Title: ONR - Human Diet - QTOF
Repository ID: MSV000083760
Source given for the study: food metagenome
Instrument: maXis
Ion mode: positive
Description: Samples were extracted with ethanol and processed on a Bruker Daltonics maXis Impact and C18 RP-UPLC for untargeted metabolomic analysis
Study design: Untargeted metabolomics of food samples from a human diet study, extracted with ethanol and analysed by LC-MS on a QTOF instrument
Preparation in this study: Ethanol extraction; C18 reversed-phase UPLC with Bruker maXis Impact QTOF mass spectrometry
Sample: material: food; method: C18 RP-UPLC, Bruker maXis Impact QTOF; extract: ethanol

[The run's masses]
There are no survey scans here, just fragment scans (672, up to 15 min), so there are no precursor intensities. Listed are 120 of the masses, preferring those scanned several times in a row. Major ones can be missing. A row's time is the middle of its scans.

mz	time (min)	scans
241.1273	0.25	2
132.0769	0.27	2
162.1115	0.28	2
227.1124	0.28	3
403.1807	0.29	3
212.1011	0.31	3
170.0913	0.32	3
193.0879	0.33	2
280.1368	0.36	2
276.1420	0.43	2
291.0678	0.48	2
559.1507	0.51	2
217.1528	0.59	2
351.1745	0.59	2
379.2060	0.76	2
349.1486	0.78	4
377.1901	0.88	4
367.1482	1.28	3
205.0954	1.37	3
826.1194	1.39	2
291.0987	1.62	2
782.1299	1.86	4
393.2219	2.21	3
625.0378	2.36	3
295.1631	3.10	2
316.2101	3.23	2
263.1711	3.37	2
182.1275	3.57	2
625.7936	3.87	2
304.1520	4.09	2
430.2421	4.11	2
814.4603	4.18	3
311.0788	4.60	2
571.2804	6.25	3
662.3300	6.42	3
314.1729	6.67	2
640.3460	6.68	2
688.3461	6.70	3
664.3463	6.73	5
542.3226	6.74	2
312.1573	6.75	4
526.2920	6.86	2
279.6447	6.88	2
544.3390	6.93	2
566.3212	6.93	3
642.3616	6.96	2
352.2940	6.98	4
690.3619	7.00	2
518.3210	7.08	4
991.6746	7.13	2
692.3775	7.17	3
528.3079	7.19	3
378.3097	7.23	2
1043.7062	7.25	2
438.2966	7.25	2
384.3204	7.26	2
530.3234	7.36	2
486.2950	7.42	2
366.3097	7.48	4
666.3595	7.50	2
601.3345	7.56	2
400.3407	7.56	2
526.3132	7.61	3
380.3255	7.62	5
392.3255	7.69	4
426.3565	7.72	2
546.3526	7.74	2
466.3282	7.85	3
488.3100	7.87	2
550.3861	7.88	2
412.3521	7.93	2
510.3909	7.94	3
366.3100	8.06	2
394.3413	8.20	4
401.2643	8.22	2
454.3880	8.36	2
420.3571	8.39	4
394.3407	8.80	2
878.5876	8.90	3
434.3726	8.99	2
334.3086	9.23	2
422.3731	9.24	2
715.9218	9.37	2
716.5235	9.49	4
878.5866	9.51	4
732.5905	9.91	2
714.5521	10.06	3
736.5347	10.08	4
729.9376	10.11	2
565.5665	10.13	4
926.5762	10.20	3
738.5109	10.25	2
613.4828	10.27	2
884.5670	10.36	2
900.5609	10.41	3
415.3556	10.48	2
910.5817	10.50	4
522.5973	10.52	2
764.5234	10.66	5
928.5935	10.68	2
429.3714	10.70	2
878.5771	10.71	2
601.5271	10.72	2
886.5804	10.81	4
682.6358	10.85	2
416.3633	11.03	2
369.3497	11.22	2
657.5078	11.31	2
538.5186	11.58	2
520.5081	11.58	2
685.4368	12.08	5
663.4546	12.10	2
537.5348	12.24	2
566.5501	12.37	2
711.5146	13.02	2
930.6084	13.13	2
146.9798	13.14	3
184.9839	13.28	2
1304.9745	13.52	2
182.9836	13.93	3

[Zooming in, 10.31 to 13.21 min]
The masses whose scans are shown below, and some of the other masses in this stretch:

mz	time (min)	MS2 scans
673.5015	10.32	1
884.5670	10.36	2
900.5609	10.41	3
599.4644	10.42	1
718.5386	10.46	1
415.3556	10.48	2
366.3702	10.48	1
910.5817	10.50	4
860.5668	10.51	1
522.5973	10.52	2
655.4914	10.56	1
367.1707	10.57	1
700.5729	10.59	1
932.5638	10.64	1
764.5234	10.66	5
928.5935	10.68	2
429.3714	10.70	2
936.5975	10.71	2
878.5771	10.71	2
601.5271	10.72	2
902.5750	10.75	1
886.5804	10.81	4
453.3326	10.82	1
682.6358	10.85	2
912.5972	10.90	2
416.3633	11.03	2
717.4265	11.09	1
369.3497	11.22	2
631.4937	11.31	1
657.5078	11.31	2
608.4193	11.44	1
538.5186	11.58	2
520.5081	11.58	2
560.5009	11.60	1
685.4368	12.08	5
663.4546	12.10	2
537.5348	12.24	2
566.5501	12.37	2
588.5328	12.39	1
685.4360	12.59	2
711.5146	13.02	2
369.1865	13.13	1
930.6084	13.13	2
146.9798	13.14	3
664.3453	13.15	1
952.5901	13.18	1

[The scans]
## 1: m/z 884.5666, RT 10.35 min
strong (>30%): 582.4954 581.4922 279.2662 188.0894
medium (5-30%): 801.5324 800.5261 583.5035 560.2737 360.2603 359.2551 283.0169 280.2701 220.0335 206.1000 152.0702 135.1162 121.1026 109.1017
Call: Ion C47H83NO12P+, likely [M+H]+ of C47H82NO12P; structure open.
Assigned peaks:
109.1017 = C8H13+
121.1026 = C9H13+
135.1162 = C10H15+
152.0702 = C8H10NO2+
188.0894 = C8H14NO4+
206.1000 = C8H16NO5+
279.2662 = C19H35O+
283.0169 = C15H8O4P+
359.2551 = C23H35O3+
582.4954 = C35H69NO3P+
Structure candidates for C47H82NO12P [M+H]+, most likely first:
CCC=CCC=CCC=CCC=CCC=CCCCC(=O)OC(COC=CCCCCCCCCCCCCCC)COP(=O)(O)OCCNCC1(O)OCC(O)C(O)C1O (in silico), p=17%
not listed, p=83%

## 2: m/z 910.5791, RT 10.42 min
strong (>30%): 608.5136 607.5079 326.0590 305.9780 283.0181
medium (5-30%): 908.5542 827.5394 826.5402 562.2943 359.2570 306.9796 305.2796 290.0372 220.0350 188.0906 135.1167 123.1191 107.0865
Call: Tentatively CCC=CCC=CCC=CCC=CCC=CCC=CCCC(=O)OC(COC=CCCCCCCCCCCCCCC)COP(=O)(O)OCCNCC1(O)OCC(O)C(O)C1O or a related isomer (C49H84NO12P, [M+H]+). A better scan would help confirm this.
Assigned peaks:
107.0865 = C8H11+
135.1167 = C10H15+
188.0906 = C8H14NO4+
220.0350 = C7H11NO5P+
359.2570 = C23H35O3+
827.5394 = C45H80O11P+ (loss of C4H5NO)

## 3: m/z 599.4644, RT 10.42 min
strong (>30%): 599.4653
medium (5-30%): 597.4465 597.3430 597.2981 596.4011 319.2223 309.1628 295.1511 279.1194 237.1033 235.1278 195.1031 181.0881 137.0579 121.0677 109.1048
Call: Ion formula probably C36H64NaO5+. A better scan would help confirm this.

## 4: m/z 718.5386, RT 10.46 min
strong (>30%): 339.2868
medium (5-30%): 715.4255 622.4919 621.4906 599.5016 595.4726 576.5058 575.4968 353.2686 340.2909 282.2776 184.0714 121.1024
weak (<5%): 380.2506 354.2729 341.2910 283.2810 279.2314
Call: Ion C39H77NO8P+, likely [M+H]+ of C39H76NO8P; structure open. Likely class: Glycerophospholipids.
Assigned peaks:
121.1024 = C9H13+
184.0714 = C5H15NO4P+
279.2314 = C18H31O2+
282.2776 = C18H36NO+
339.2868 = C21H39O3+
353.2686 = C21H37O4+
576.5058 = C33H71NO4P+
595.4726 = C32H68O7P+
621.4906 = C34H70O7P+ (loss of C5H7NO)
622.4919 = C37H69NO4P+

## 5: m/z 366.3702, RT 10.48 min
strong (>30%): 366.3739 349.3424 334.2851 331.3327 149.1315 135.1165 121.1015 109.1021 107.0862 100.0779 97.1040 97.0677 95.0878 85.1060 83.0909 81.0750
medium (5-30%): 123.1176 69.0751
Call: Ion formula probably C24H48NO+. A better scan would help confirm this. Some main peaks are unassigned, so the spectrum may be mixed.

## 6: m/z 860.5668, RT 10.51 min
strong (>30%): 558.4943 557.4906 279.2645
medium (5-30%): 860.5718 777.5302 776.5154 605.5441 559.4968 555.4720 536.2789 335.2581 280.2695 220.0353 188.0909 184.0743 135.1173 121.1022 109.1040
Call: Ion formula probably C45H83NO12P+.
Assigned peaks:
121.1022 = C9H13+
135.1173 = C10H15+
188.0909 = C8H14NO4+
220.0353 = C7H11NO5P+
279.2645 = C19H35O+
335.2581 = C21H35O3+
536.2789 = C21H47NO12P+
557.4906 = C37H65O3+
776.5154 = C44H75NO8P+
777.5302 = C41H78O11P+ (loss of C4H5NO)
860.5718 = C45H83NO12P+ precursor
Structure candidates for C45H82NO12P [M+H]+, most likely first:
CCC=CCC=CCC=CCCCCCCCC(=O)OC(COC=CCCCCCCCCCCCCCC)COP(=O)(O)OCCNCC1(O)OCC(O)C(O)C1O (in silico), p=20%
not listed, p=80%

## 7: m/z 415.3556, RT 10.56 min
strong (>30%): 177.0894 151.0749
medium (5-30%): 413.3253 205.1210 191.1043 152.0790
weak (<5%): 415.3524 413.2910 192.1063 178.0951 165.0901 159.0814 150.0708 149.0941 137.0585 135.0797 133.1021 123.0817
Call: Ion formula probably C28H47O2+. Likely class: Prenol lipids.
Assigned peaks:
123.0817 = C8H11O+
149.0941 = C10H13O+
151.0749 = C9H11O2+
165.0901 = C10H13O2+
177.0894 = C11H13O2+
191.1043 = C12H15O2+
205.1210 = C13H17O2+
415.3524 = C28H47O2+ precursor
Structure candidates for C28H46O2 [M+H]+, most likely first:
CC(C)=CCCC(C)CCCC(C)CCCC1(C)CCc2cc(O)c(C)c(C)c2O1, p=28%
CC(C)=CCCC(C)CCCC(C)CCCC1(C)CCc2c(C)c(O)cc(C)c2O1, p=13%
not listed, p=59%

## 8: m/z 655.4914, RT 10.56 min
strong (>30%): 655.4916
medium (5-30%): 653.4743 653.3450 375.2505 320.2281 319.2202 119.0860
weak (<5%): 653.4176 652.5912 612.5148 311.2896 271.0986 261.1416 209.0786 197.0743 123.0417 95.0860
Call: Ion formula probably C39H68NaO6+. A better scan would help confirm this.

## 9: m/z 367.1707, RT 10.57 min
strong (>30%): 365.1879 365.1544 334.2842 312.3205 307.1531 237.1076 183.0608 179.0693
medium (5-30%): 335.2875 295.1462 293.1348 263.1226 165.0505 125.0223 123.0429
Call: Ion formula probably C17H28NaO7+. A better scan would help confirm this.
Assigned peaks:
165.0505 = C7H10NaO3+
183.0608 = C7H12NaO4+
237.1076 = C11H18NaO4+
263.1226 = C13H20NaO4+

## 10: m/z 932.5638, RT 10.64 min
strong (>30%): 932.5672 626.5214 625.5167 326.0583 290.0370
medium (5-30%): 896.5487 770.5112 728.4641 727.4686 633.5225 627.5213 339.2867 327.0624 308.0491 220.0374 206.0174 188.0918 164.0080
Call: Tentatively CCC=CCC=CCC=CCC=CCC=CCC=CCCC(=O)OC(COC=CCCCCCCCCCCCCCC)COP(=O)(O)OCCNCC1(O)OCC(O)C(O)C1O or a related isomer (C49H84NO12P, [M+Na]+). This ion alone may not settle the call.
Assigned peaks:
164.0080 = C2H8NNaO4P+
188.0918 = C8H14NO4+
932.5672 = C49H84NNaO12P+ precursor

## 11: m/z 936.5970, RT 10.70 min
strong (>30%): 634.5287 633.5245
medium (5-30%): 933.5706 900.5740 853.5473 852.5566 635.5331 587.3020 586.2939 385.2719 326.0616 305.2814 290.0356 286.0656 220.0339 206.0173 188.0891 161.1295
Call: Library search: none. No formula scored well. Neutral losses: 2 H2O to 900.5740.

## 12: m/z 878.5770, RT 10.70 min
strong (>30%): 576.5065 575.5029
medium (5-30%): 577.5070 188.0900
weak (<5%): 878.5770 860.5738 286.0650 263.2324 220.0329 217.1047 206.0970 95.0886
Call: Tentatively CCCCCC=CCC=CCCCCCCCC(=O)OC(COC(=O)CCCCCCCCCCCCCCC)COP(=O)(O)OCCNCC1(O)OCC(O)C(O)C1O or a related isomer (C45H84NO13P, [M+H]+). Likely class: Glycerophospholipids.
Assigned peaks:
188.0900 = C8H14NO4+
575.5029 = C37H67O4+
878.5770 = C45H85NO13P+ precursor

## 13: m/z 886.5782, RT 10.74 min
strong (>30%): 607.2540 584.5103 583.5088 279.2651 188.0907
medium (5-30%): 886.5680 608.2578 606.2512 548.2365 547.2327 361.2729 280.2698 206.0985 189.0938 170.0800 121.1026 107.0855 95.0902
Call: Tentatively CCCCCC=CCC=CCC=CCC=CCCCC(=O)OC(COC=CCCCCCCCCCCCCCC)COP(=O)(O)OCCNCC1(O)OCC(O)C(O)C1O or a related isomer (C47H84NO12P, [M+H]+). Likely class: Glycerophospholipids.
Assigned peaks:
107.0855 = C8H11+
121.1026 = C9H13+
170.0800 = C8H12NO3+
188.0907 = C8H14NO4+
206.0985 = C15H12N+
279.2651 = C19H35O+
361.2729 = C23H37O3+
547.2327 = C25H40O11P+
583.5088 = C39H67O3+

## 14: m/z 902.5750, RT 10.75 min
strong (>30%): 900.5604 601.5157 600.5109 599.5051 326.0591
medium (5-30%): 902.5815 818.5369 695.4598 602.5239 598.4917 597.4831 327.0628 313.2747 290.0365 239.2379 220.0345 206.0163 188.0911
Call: Ion formula probably C47H85NO13P+. Likely class: Glycerophospholipids.
Assigned peaks:
188.0911 = C8H14NO4+
239.2379 = C16H31O+
313.2747 = C19H37O3+
598.4917 = C35H69NO4P+
599.5051 = C39H67O4+
602.5239 = C35H73NO4P+
902.5815 = C47H85NO13P+ precursor

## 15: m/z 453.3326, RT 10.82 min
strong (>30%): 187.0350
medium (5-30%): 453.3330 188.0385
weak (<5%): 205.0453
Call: Ion formula probably C28H46NaO3+.
Assigned peaks:
187.0350 = C9H8NaO3+
453.3330 = C28H46NaO3+ precursor
Structure candidates for C28H46O3 [M+Na]+, most likely first:
Cc1c(O)cc2c(c1C=O)OC(C)(CCCC(C)CCCC(C)CCCC(C)C)CC2, p=11%
Cc1cc(O)c(C=O)c2c1OC(C)(CCCC(C)CCCC(C)CCCC(C)C)CC2, p=10%
CC(=O)c1c(O)ccc2c1OC(C)(CCCC(C)CCCC(C)CCCC(C)C)CC2, p=6%
CC(=O)c1cc2c(cc1O)OC(C)(CCCC(C)CCCC(C)CCCC(C)C)CC2, p=4%
not listed, p=69%

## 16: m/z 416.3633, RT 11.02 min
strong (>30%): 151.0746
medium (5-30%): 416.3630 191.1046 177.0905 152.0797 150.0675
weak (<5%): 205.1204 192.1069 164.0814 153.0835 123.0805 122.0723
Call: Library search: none. Formula candidates: C26H46N3O+, score 0.16.

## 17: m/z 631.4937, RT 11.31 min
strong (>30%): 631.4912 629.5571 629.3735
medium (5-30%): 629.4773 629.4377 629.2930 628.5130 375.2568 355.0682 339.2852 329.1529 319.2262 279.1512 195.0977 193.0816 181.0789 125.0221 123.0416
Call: Ion formula probably C37H68NaO6+. A better scan would help confirm this.

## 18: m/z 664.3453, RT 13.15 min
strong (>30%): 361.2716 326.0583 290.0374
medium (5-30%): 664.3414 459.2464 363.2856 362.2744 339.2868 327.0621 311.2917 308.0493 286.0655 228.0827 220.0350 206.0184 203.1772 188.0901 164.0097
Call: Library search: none. Formula candidates: C31H55NO12P+, score 0.11.

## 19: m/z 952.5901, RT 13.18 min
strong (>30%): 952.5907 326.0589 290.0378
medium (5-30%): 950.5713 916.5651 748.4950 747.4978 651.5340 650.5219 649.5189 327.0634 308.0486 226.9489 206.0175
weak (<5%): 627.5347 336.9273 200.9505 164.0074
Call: The ion is C49H88NNaO13P+.

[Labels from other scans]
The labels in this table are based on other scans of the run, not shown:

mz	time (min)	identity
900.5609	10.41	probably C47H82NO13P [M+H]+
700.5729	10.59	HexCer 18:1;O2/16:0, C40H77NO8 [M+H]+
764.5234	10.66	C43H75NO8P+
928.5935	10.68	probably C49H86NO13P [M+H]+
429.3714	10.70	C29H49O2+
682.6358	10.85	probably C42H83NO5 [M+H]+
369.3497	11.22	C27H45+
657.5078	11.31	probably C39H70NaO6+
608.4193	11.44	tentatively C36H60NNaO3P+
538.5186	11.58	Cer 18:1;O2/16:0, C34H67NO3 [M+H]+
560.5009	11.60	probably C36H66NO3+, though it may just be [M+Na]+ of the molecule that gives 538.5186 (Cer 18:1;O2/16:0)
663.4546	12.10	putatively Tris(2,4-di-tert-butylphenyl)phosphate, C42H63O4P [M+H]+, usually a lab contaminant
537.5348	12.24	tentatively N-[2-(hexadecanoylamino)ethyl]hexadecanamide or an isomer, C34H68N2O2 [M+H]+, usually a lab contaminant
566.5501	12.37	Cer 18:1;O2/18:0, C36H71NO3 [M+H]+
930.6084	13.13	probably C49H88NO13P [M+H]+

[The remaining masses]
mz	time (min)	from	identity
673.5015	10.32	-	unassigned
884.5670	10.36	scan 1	probably C47H82NO12P [M+H]+
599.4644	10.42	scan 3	tentatively C36H64NaO5+
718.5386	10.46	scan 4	probably C39H76NO8P [M+H]+
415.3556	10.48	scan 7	tentatively C28H47O2+
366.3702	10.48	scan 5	tentatively C24H48NO+ (the spectrum may be mixed)
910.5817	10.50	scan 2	tentatively CCC=CCC=CCC=CCC=CCC=CCC=CCCC(=O)OC(COC=CCCCCCCCCCCCCCC)COP(=O)(O)OCCNCC1(O)OCC(O)C(O)C1O or an isomer, C49H84NO12P [M+H]+
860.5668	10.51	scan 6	tentatively C45H83NO12P+
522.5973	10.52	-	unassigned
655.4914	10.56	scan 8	tentatively C39H68NaO6+
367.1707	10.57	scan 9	tentatively C17H28NaO7+
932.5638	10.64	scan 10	tentatively CCC=CCC=CCC=CCC=CCC=CCC=CCCC(=O)OC(COC=CCCCCCCCCCCCCCC)COP(=O)(O)OCCNCC1(O)OCC(O)C(O)C1O or an isomer, C49H84NO12P [M+Na]+
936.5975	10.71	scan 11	unassigned
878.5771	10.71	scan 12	tentatively CCCCCC=CCC=CCCCCCCCC(=O)OC(COC(=O)CCCCCCCCCCCCCCC)COP(=O)(O)OCCNCC1(O)OCC(O)C(O)C1O or an isomer, C45H84NO13P [M+H]+
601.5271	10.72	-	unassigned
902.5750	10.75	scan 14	tentatively C47H85NO13P+
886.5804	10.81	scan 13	tentatively CCCCCC=CCC=CCC=CCC=CCCCC(=O)OC(COC=CCCCCCCCCCCCCCC)COP(=O)(O)OCCNCC1(O)OCC(O)C(O)C1O or an isomer, C47H84NO12P [M+H]+
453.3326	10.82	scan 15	tentatively C28H46NaO3+
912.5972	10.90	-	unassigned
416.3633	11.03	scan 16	unassigned
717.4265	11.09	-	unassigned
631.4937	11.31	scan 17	tentatively C37H68NaO6+
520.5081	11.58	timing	probably [M+H-H2O]+ of the molecule that gives 538.5186 (Cer 18:1;O2/16:0)
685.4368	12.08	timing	probably [M+Na]+ of the molecule that gives 663.4546 (putatively Tris(2,4-di-tert-butylphenyl)phosphate), usually a lab contaminant
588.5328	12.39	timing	probably [M+Na]+ of the molecule that gives 566.5501 (Cer 18:1;O2/18:0)
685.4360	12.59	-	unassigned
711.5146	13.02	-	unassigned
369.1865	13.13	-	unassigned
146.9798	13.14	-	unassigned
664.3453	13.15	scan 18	unassigned
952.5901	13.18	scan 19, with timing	probably [M+Na]+ of the molecule that gives 930.6084 (C49H88NO13P)

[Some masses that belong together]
- At 11.58 min, 2 masses probably come from one molecule, Cer 18:1;O2/16:0 (C34H67NO3): 538.5186 [M+H]+ and 520.5081 [M+H-H2O]+.
- At 12.10 min, 2 masses probably come from one molecule, putatively Tris(2,4-di-tert-butylphenyl)phosphate (C42H63O4P), usually a lab contaminant: 663.4546 [M+H]+ and 685.4368 [M+Na]+.
- At 12.37 min, 2 masses probably come from one molecule, Cer 18:1;O2/18:0 (C36H71NO3): 566.5501 [M+H]+ and 588.5328 [M+Na]+.
- At 13.13 min, 2 masses probably come from one molecule, C49H88NO13P: 930.6084 [M+H]+ and 952.5901 [M+Na]+.